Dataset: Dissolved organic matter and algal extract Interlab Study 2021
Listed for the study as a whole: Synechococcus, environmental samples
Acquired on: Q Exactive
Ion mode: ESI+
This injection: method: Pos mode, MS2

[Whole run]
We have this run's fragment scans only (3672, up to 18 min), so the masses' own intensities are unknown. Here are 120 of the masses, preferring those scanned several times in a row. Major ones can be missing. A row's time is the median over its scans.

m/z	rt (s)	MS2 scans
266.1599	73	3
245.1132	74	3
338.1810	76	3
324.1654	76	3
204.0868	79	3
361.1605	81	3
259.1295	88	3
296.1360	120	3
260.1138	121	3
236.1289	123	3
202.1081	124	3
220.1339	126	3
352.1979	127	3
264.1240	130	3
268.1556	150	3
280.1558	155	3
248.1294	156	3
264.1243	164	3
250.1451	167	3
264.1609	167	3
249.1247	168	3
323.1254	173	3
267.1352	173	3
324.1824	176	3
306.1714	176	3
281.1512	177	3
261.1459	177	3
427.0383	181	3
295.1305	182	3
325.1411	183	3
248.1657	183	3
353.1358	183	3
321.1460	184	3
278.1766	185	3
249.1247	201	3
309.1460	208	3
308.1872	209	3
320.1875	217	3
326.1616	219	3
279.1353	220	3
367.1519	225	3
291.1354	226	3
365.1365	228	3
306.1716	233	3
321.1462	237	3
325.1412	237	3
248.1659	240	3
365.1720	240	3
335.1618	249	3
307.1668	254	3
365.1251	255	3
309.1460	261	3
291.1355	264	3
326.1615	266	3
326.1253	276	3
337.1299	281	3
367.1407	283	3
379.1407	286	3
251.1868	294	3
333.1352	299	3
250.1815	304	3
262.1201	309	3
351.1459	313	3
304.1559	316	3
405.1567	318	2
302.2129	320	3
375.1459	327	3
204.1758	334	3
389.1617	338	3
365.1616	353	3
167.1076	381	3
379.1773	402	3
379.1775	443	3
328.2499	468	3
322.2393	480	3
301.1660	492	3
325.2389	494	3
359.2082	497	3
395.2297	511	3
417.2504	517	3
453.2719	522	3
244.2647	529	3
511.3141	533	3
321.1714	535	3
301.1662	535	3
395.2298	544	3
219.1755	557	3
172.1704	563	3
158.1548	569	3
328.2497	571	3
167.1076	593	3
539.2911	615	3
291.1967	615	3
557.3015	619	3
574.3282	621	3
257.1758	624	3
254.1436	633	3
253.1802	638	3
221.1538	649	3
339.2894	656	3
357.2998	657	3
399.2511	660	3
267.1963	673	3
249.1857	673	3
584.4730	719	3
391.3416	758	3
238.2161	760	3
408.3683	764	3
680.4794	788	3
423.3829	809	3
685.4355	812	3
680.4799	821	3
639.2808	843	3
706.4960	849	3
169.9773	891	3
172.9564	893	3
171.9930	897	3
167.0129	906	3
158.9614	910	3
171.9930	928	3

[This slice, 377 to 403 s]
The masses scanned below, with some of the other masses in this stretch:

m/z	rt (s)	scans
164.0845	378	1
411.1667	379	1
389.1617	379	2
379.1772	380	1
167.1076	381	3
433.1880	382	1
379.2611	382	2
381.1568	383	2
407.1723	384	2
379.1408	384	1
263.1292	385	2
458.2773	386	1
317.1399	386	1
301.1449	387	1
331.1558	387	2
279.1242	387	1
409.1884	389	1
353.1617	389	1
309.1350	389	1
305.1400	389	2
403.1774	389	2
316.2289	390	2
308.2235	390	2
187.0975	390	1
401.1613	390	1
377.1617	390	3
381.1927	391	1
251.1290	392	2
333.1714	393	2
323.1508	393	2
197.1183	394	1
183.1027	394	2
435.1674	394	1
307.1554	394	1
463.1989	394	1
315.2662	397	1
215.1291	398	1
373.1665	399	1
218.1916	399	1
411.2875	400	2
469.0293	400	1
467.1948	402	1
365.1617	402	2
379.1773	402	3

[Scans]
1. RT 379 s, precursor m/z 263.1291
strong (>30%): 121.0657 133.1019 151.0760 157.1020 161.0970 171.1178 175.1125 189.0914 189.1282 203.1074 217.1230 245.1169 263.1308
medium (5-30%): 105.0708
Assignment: Level 3: related to the [M+H]+ ion of Terrecyclic Acid, C=C1C(=O)CC2C3CCC(C(=O)O)C12CC3(C)C, with +O -H2 (+13.9793 Da). (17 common, 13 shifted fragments) Formula C15H18O4, [M+H]+. The scaffold is a hypothesis.
Annotated peaks:
m/z 105.0708 C8H9+
m/z 121.0657 C8H9O+
m/z 151.0760 C9H11O2+
m/z 157.1020 C12H13+
m/z 161.0970 C11H13O+
m/z 171.1178 C13H15+ (C2H4O4 lost)
m/z 175.1125 C12H15O+ (C3H4O3 lost)
m/z 189.0914 C12H13O2+ (C3H6O2 lost)
m/z 189.1282 C13H17O+ (C2H2O3 lost)
m/z 203.1074 C13H15O2+ (C2H4O2 lost)
m/z 217.1230 C14H17O2+ (CH2O2 lost)
m/z 263.1308 C15H19O4+ (precursor)

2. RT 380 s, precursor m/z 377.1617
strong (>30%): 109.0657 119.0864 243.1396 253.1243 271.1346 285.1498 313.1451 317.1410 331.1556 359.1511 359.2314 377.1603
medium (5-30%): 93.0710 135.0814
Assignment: C20H25O7+; most likely C20H24O7 as [M+H]+. No structure assigned.
Annotated peaks:
m/z 93.0710 C7H9+
m/z 109.0657 C7H9O+
m/z 119.0864 C9H11+
m/z 243.1396 C16H19O2+
m/z 253.1243 C17H17O2+
m/z 271.1346 C17H19O3+
m/z 285.1498 C18H21O3+ (C2H4O4 lost)
m/z 313.1451 C19H21O4+ (CH2O2 + H2O lost)
m/z 317.1410 C18H21O5+ (C2H4O2 lost)
m/z 331.1556 C19H23O5+ (CH2O2 lost)
m/z 359.1511 C20H23O6+ (H2O lost)
m/z 377.1603 C20H25O7+ (precursor)

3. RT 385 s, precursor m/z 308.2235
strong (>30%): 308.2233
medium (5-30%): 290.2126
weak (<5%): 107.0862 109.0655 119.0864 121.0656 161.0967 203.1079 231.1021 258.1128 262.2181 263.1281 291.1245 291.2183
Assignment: The ion is C18H30NO3+.
Annotated peaks:
m/z 107.0862 C8H11+
m/z 109.0655 C7H9O+
m/z 119.0864 C9H11+
m/z 121.0656 C8H9O+
m/z 161.0967 C11H13O+
m/z 262.2181 C17H28NO+ (CH2O2 lost)
m/z 290.2126 C18H28NO2+ (H2O lost)
m/z 308.2233 C18H30NO3+ (precursor)

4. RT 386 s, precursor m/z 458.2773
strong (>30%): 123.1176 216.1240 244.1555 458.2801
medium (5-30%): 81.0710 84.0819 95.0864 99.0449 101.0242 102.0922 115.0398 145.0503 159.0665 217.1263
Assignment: Tentatively CCCOC(=O)CCC(=O)OC1CC(C)(C)N(CCOC(=O)CCC(=O)OC)C(C)(C)C1 (C23H39NO8, [M+H]+). Class: Carboxylic acids and derivatives.
Ranked candidates for C23H39NO8 [M+H]+:
CCCOC(=O)CCC(=O)OC1CC(C)(C)N(CCOC(=O)CCC(=O)OC)C(C)(C)C1: 0.60
other: 0.40
Annotated peaks:
m/z 81.0710 C6H9+
m/z 84.0819 C5H10N+
m/z 95.0864 C7H11+
m/z 99.0449 C5H7O2+
m/z 101.0242 C4H5O3+
m/z 102.0922 C5H12NO+
m/z 115.0398 C5H7O3+
m/z 123.1176 C9H15+
m/z 145.0503 C6H9O4+
m/z 159.0665 C7H11O4+
m/z 216.1240 C10H18NO4+
m/z 244.1555 C12H22NO4+
m/z 458.2801 C23H40NO8+ (precursor)

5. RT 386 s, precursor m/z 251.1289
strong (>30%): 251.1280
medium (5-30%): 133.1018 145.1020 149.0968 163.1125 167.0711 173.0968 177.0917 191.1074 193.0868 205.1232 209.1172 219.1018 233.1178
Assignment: The ion is C14H19O4+.
Annotated peaks:
m/z 145.1020 C11H13+
m/z 149.0968 C10H13O+
m/z 163.1125 C11H15O+ (C3H4O3 lost)
m/z 167.0711 C9H11O3+ (C5H8O lost)
m/z 173.0968 C12H13O+ (C2H6O3 lost)
m/z 177.0917 C11H13O2+ (C3H6O2 lost)
m/z 191.1074 C12H15O2+ (C2H4O2 lost)
m/z 193.0868 C11H13O3+ (C3H6O lost)
m/z 205.1232 C13H17O2+ (CH2O2 lost)
m/z 209.1172 C12H17O3+ (C2H2O lost)
m/z 219.1018 C13H15O3+ (CH4O lost)
m/z 233.1178 C14H17O3+ (H2O lost)
m/z 251.1280 C14H19O4+ (precursor)

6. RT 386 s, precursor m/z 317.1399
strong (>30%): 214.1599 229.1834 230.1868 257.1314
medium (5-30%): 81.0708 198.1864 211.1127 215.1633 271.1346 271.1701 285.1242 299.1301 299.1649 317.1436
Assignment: Tentative composition C18H21O5+.

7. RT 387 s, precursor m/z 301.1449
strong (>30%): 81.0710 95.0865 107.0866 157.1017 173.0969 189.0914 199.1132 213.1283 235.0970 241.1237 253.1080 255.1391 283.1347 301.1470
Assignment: The ion is C18H21O4+.
Annotated peaks:
m/z 81.0710 C6H9+
m/z 95.0865 C7H11+
m/z 107.0866 C8H11+
m/z 157.1017 C12H13+
m/z 173.0969 C12H13O+
m/z 189.0914 C12H13O2+
m/z 199.1132 C14H15O+
m/z 213.1283 C15H17O+ (C3H4O3 lost)
m/z 235.0970 C13H15O4+ (C5H6 lost)
m/z 241.1237 C16H17O2+ (C2H4O2 lost)
m/z 255.1391 C17H19O2+ (CH2O2 lost)
m/z 283.1347 C18H19O3+ (H2O lost)
m/z 301.1470 C18H21O4+ (precursor)

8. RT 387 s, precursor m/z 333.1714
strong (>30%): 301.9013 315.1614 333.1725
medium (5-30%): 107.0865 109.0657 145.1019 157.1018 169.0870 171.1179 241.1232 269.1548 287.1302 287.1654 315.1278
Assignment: The ion is C19H25O5+.
Annotated peaks:
m/z 107.0865 C8H11+
m/z 109.0657 C7H9O+
m/z 145.1019 C11H13+
m/z 157.1018 C12H13+
m/z 169.0870 C9H13O3+
m/z 171.1179 C13H15+
m/z 241.1232 C16H17O2+ (C3H8O3 lost)
m/z 269.1548 C18H21O2+ (CH2O2 + H2O lost)
m/z 287.1302 C17H19O4+ (C2H6O lost)
m/z 287.1654 C18H23O3+ (CH2O2 lost)
m/z 315.1614 C19H23O4+ (H2O lost)
m/z 333.1725 C19H25O5+ (precursor)

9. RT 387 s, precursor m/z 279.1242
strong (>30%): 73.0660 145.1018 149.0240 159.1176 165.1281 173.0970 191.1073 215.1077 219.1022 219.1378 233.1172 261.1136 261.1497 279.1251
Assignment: C15H19O5+; most likely C15H18O5 as [M+H]+. No structure assigned.
Annotated peaks:
m/z 73.0660 C4H9O+
m/z 145.1018 C11H13+
m/z 149.0240 C8H5O3+
m/z 159.1176 C12H15+
m/z 165.1281 C11H17O+
m/z 173.0970 C12H13O+
m/z 191.1073 C12H15O2+ (C3H4O3 lost)
m/z 215.1077 C14H15O2+ (CH2O2 + H2O lost)
m/z 219.1022 C13H15O3+ (C2H4O2 lost)
m/z 233.1172 C14H17O3+ (CH2O2 lost)
m/z 261.1136 C15H17O4+ (H2O lost)
m/z 279.1251 C15H19O5+ (precursor)

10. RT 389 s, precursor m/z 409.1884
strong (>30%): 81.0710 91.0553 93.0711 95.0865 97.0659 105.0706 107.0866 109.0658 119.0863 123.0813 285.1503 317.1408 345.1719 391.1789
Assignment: C21H29O8+; most likely C21H28O8 as [M+H]+. No structure assigned.
Annotated peaks:
m/z 81.0710 C6H9+
m/z 91.0553 C7H7+
m/z 93.0711 C7H9+
m/z 95.0865 C7H11+
m/z 97.0659 C6H9O+
m/z 105.0706 C8H9+
m/z 107.0866 C8H11+
m/z 109.0658 C7H9O+
m/z 119.0863 C9H11+
m/z 285.1503 C18H21O3+
m/z 317.1408 C18H21O5+ (C3H8O3 lost)
m/z 345.1719 C20H25O5+ (CH2O2 + H2O lost)
m/z 391.1789 C21H27O7+ (H2O lost)

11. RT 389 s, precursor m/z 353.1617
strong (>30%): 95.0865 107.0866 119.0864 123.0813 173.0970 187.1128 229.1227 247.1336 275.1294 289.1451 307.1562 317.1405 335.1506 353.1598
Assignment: C18H25O7+; most likely C18H24O7 as [M+H]+. No structure assigned.
Annotated peaks:
m/z 95.0865 C7H11+
m/z 107.0866 C8H11+
m/z 119.0864 C9H11+
m/z 173.0970 C12H13O+
m/z 187.1128 C13H15O+
m/z 229.1227 C15H17O2+
m/z 247.1336 C15H19O3+
m/z 275.1294 C16H19O4+ (C2H6O3 lost)
m/z 289.1451 C17H21O4+ (CH2O2 + H2O lost)
m/z 307.1562 C17H23O5+ (CH2O2 lost)
m/z 317.1405 C18H21O5+ (2 H2O lost)
m/z 335.1506 C18H23O6+ (H2O lost)
m/z 353.1598 C18H25O7+ (precursor)

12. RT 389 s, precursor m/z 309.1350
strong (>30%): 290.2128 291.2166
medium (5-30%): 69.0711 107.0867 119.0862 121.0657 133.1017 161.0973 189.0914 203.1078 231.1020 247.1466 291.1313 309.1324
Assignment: C16H21O6+; most likely C16H20O6 as [M+H]+. No structure assigned.

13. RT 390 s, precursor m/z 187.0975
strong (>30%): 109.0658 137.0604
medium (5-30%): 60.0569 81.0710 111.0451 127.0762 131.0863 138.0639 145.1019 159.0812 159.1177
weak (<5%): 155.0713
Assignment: C9H15O4+; most likely C9H14O4 as [M+H]+. No structure assigned.
Annotated peaks:
m/z 81.0710 C6H9+
m/z 109.0658 C7H9O+ (C2H6O3 lost)
m/z 111.0451 C6H7O2+ (C3H8O2 lost)
m/z 127.0762 C7H11O2+ (C2H4O2 lost)
m/z 137.0604 C8H9O2+
m/z 155.0713 C8H11O3+ (CH4O lost)

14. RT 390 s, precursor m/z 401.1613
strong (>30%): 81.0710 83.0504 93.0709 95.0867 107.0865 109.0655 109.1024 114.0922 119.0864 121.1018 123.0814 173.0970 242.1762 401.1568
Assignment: Tentative composition C20H26NaO7+. This ion alone may not settle the call.
Annotated peaks:
m/z 81.0710 C6H9+
m/z 83.0504 C5H7O+
m/z 93.0709 C7H9+
m/z 95.0867 C7H11+
m/z 107.0865 C8H11+
m/z 109.0655 C7H9O+
m/z 109.1024 C8H13+
m/z 119.0864 C9H11+
m/z 173.0970 C12H13O+
m/z 401.1568 C20H26NaO7+ (precursor)

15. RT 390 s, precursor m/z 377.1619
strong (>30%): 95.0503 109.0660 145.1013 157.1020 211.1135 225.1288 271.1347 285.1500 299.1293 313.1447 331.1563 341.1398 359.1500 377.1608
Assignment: The ion is C20H25O7+.
Annotated peaks:
m/z 95.0503 C6H7O+
m/z 109.0660 C7H9O+
m/z 145.1013 C11H13+
m/z 157.1020 C12H13+
m/z 211.1135 C15H15O+
m/z 225.1288 C16H17O+
m/z 271.1347 C17H19O3+
m/z 285.1500 C18H21O3+ (C2H4O4 lost)
m/z 299.1293 C18H19O4+ (C2H6O3 lost)
m/z 313.1447 C19H21O4+ (CH2O2 + H2O lost)
m/z 331.1563 C19H23O5+ (CH2O2 lost)
m/z 341.1398 C20H21O5+ (2 H2O lost)
m/z 359.1500 C20H23O6+ (H2O lost)
m/z 377.1608 C20H25O7+ (precursor)

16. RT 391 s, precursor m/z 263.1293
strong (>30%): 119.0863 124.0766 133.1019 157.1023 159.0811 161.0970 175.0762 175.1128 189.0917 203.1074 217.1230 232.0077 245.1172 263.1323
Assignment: Level 3: related to the [M+H]+ ion of Terrecyclic Acid, C=C1C(=O)CC2C3CCC(C(=O)O)C12CC3(C)C, with +O -H2 (+13.9793 Da). (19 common, 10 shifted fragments) So [M+H]+ of C15H18O4. The scaffold is a hypothesis.
Annotated peaks:
m/z 119.0863 C9H11+
m/z 157.1023 C12H13+
m/z 159.0811 C11H11O+
m/z 161.0970 C11H13O+
m/z 175.0762 C11H11O2+ (C4H8O2 lost)
m/z 175.1128 C12H15O+ (C3H4O3 lost)
m/z 189.0917 C12H13O2+ (C3H6O2 lost)
m/z 203.1074 C13H15O2+ (C2H4O2 lost)
m/z 217.1230 C14H17O2+ (CH2O2 lost)
m/z 245.1172 C15H17O3+ (H2O lost)
m/z 263.1323 C15H19O4+ (precursor)

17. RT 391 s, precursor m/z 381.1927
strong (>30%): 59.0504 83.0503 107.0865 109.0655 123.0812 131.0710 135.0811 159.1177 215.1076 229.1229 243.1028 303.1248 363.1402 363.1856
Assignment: C20H29O7+; most likely C20H28O7 as [M+H]+. No structure assigned.
Annotated peaks:
m/z 59.0504 C3H7O+
m/z 83.0503 C5H7O+
m/z 107.0865 C8H11+
m/z 109.0655 C7H9O+
m/z 131.0710 C6H11O3+
m/z 159.1177 C12H15+
m/z 215.1076 C14H15O2+
m/z 229.1229 C15H17O2+
m/z 303.1248 C17H19O5+

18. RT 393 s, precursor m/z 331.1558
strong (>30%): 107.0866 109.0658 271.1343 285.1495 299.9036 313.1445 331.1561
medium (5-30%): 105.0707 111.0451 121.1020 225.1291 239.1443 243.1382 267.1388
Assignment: C19H23O5+; most likely C19H22O5 as [M+H]+. No structure assigned.
Annotated peaks:
m/z 105.0707 C8H9+
m/z 107.0866 C8H11+
m/z 109.0658 C7H9O+
m/z 111.0451 C6H7O2+
m/z 225.1291 C16H17O+
m/z 239.1443 C17H19O+ (C2H4O4 lost)
m/z 243.1382 C16H19O2+ (C3H4O3 lost)
m/z 267.1388 C18H19O2+ (CH2O2 + H2O lost)
m/z 271.1343 C17H19O3+ (C2H4O2 lost)
m/z 285.1495 C18H21O3+ (CH2O2 lost)
m/z 313.1445 C19H21O4+ (H2O lost)
m/z 331.1561 C19H23O5+ (precursor)

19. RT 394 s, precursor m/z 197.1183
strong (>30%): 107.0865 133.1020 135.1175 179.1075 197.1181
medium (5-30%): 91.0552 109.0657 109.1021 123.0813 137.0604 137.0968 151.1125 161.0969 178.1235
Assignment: [M+H]+ of C11H16O3, probably Loliolide, CC1(C)CC(O)CC2(C)OC(=O)C=C12. Class: Benzofurans.
Ranked candidates for C11H16O3 [M+H]+:
Loliolide, CC1(C)CC(O)CC2(C)OC(=O)C=C12: 0.81
other: 0.19
Annotated peaks:
m/z 91.0552 C7H7+
m/z 107.0865 C8H11+ (C3H6O3 lost)
m/z 109.0657 C7H9O+ (C4H8O2 lost)
m/z 109.1021 C8H13+ (C3H4O3 lost)
m/z 135.1175 C10H15+ (CH2O3 lost)
m/z 137.0604 C8H9O2+ (C3H8O lost)
m/z 137.0968 C9H13O+ (C2H4O2 lost)
m/z 151.1125 C10H15O+ (CH2O2 lost)
m/z 161.0969 C11H13O+ (2 H2O lost)
m/z 179.1075 C11H15O2+ (H2O lost)
m/z 197.1181 C11H17O3+ (precursor)

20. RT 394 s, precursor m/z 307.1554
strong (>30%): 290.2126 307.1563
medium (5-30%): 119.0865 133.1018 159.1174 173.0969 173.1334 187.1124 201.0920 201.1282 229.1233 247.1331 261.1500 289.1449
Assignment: C17H23O5+; most likely C17H22O5 as [M+H]+. No structure assigned.
Annotated peaks:
m/z 119.0865 C9H11+
m/z 159.1174 C12H15+
m/z 173.0969 C12H13O+
m/z 173.1334 C13H17+
m/z 187.1124 C13H15O+
m/z 201.0920 C13H13O2+
m/z 201.1282 C14H17O+
m/z 229.1233 C15H17O2+ (C2H6O3 lost)
m/z 247.1331 C15H19O3+ (C2H4O2 lost)
m/z 261.1500 C16H21O3+ (CH2O2 lost)
m/z 289.1449 C17H21O4+ (H2O lost)
m/z 307.1563 C17H23O5+ (precursor)

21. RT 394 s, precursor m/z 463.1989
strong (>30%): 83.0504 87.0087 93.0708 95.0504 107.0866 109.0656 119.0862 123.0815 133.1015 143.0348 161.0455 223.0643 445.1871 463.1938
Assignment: Tentative composition C24H31O9+.
Annotated peaks:
m/z 83.0504 C5H7O+
m/z 87.0087 C3H3O3+
m/z 93.0708 C7H9+
m/z 95.0504 C6H7O+
m/z 107.0866 C8H11+
m/z 109.0656 C7H9O+
m/z 119.0862 C9H11+
m/z 143.0348 C6H7O4+
m/z 161.0455 C6H9O5+
m/z 445.1871 C24H29O8+ (H2O lost)
m/z 463.1938 C24H31O9+ (precursor)

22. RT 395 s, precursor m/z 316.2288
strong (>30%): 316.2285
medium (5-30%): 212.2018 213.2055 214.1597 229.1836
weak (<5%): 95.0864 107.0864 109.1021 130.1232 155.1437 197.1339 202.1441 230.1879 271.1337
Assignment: The ion is C20H30NO2+.
Annotated peaks:
m/z 95.0864 C7H11+
m/z 107.0864 C8H11+
m/z 109.1021 C8H13+
m/z 130.1232 C7H16NO+
m/z 155.1437 C10H19O+
m/z 197.1339 C15H17+
m/z 212.2018 C13H26NO+
m/z 214.1597 C15H20N+
m/z 229.1836 C16H23N+•
m/z 316.2285 C20H30NO2+ (precursor)

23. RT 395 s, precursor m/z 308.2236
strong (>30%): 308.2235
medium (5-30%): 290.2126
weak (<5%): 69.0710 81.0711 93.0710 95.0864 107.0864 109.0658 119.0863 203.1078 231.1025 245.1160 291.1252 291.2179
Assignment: The ion is C18H30NO3+.
Annotated peaks:
m/z 69.0710 C5H9+
m/z 81.0711 C6H9+
m/z 93.0710 C7H9+
m/z 95.0864 C7H11+
m/z 107.0864 C8H11+
m/z 109.0658 C7H9O+
m/z 119.0863 C9H11+
m/z 290.2126 C18H28NO2+ (H2O lost)
m/z 308.2235 C18H30NO3+ (precursor)

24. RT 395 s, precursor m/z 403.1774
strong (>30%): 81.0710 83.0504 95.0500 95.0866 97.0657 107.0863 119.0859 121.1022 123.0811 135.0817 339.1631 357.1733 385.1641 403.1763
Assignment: Elutes with scan 17, and together they fit one molecule, C20H28O7, as [M+H]+ there and [M+Na]+ here. From this scan alone: The ion is C22H27O7+.
Annotated peaks:
m/z 81.0710 C6H9+
m/z 83.0504 C5H7O+
m/z 95.0500 C6H7O+
m/z 95.0866 C7H11+
m/z 97.0657 C6H9O+
m/z 107.0863 C8H11+
m/z 119.0859 C9H11+
m/z 339.1631 C21H23O4+ (CH2O2 + H2O lost)
m/z 357.1733 C21H25O5+ (CH2O2 lost)
m/z 403.1763 C22H27O7+ (precursor)

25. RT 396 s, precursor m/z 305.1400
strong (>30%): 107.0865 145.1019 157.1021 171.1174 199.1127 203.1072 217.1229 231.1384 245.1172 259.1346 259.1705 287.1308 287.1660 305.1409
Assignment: The ion is C17H21O5+.
Annotated peaks:
m/z 107.0865 C8H11+
m/z 145.1019 C11H13+
m/z 157.1021 C12H13+
m/z 171.1174 C13H15+
m/z 199.1127 C14H15O+
m/z 203.1072 C13H15O2+
m/z 217.1229 C14H17O2+ (C3H4O3 lost)
m/z 231.1384 C15H19O2+ (C2H2O3 lost)
m/z 245.1172 C15H17O3+ (C2H4O2 lost)
m/z 259.1346 C16H19O3+ (CH2O2 lost)
m/z 287.1308 C17H19O4+ (H2O lost)
m/z 305.1409 C17H21O5+ (precursor)

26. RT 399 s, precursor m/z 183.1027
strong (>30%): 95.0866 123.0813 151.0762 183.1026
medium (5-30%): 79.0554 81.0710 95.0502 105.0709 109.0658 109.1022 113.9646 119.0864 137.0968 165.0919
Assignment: The ion is C10H15O3+.
Annotated peaks:
m/z 79.0554 C6H7+
m/z 81.0710 C6H9+
m/z 95.0502 C6H7O+ (C4H8O2 lost)
m/z 95.0866 C7H11+ (C3H4O3 lost)
m/z 105.0709 C8H9+ (C2H6O3 lost)
m/z 109.0658 C7H9O+ (C3H6O2 lost)
m/z 109.1022 C8H13+ (C2H2O3 lost)
m/z 119.0864 C9H11+ (CH2O2 + H2O lost)
m/z 137.0968 C9H13O+ (CH2O2 lost)
m/z 151.0762 C9H11O2+ (CH4O lost)
m/z 165.0919 C10H13O2+ (H2O lost)
m/z 183.1026 C10H15O3+ (precursor)

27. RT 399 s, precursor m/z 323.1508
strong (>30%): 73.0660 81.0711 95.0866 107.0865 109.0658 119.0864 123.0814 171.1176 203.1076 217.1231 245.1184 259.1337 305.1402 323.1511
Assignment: C17H23O6+; most likely C17H22O6 as [M+H]+. No structure assigned.
Annotated peaks:
m/z 73.0660 C4H9O+
m/z 81.0711 C6H9+
m/z 95.0866 C7H11+
m/z 107.0865 C8H11+
m/z 109.0658 C7H9O+
m/z 119.0864 C9H11+
m/z 171.1176 C13H15+
m/z 203.1076 C13H15O2+
m/z 217.1231 C14H17O2+
m/z 245.1184 C15H17O3+ (C2H6O3 lost)
m/z 259.1337 C16H19O3+ (CH2O2 + H2O lost)
m/z 305.1402 C17H21O5+ (H2O lost)
m/z 323.1511 C17H23O6+ (precursor)

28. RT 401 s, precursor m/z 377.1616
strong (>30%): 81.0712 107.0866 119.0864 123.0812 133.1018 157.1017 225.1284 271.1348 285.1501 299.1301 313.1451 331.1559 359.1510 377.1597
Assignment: The ion is C20H25O7+.
Annotated peaks:
m/z 81.0712 C6H9+
m/z 107.0866 C8H11+
m/z 119.0864 C9H11+
m/z 157.1017 C12H13+
m/z 225.1284 C16H17O+
m/z 271.1348 C17H19O3+
m/z 285.1501 C18H21O3+ (C2H4O4 lost)
m/z 299.1301 C18H19O4+ (C2H6O3 lost)
m/z 313.1451 C19H21O4+ (CH2O2 + H2O lost)
m/z 331.1559 C19H23O5+ (CH2O2 lost)
m/z 359.1510 C20H23O6+ (H2O lost)
m/z 377.1597 C20H25O7+ (precursor)

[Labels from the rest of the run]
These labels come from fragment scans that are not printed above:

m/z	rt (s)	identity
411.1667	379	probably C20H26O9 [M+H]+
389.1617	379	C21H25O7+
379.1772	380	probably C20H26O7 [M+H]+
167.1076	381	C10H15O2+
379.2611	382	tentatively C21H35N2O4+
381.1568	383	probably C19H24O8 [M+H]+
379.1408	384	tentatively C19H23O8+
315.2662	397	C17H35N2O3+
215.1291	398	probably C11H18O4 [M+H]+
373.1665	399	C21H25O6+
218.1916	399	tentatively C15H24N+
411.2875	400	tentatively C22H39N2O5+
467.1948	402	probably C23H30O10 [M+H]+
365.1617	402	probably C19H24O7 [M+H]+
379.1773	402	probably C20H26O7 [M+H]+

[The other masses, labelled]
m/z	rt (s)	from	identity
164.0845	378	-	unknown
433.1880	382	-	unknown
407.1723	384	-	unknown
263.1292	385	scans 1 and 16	probably C15H18O4 [M+H]+
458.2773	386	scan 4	tentatively CCCOC(=O)CCC(=O)OC1CC(C)(C)N(CCOC(=O)CCC(=O)OC)C(C)(C)C1, C23H39NO8 [M+H]+, usually a lab contaminant
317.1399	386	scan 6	tentatively C18H21O5+
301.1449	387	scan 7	C18H21O4+
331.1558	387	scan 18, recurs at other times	probably C19H22O5 [M+H]+ (perhaps background, or a peak's tail)
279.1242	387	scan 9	probably C15H18O5 [M+H]+
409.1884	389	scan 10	probably C21H28O8 [M+H]+
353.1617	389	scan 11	probably C18H24O7 [M+H]+
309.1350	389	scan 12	probably C16H20O6 [M+H]+
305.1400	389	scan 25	C17H21O5+
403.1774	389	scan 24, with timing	C22H27O7+, though it may just be [M+Na]+ of the molecule that gives 381.1927 (C20H28O7)
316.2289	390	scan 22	C20H30NO2+
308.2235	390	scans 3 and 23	C18H30NO3+
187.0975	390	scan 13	probably C9H14O4 [M+H]+
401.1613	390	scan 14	tentatively C20H26NaO7+
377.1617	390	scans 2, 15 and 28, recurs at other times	probably C20H24O7 [M+H]+ (perhaps background, or a peak's tail)
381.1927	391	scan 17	probably C20H28O7 [M+H]+
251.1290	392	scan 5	C14H19O4+
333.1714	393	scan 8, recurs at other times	C19H25O5+ (perhaps background, or a peak's tail)
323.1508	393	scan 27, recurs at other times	probably C17H22O6 [M+H]+ (perhaps background, or a peak's tail)
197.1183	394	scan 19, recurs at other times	likely Loliolide, C11H16O3 [M+H]+ (perhaps background, or a peak's tail)
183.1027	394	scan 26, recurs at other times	C10H15O3+ (perhaps background, or a peak's tail)
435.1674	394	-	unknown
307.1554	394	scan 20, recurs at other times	probably C17H22O5 [M+H]+ (perhaps background, or a peak's tail)
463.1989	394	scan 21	tentatively C24H31O9+
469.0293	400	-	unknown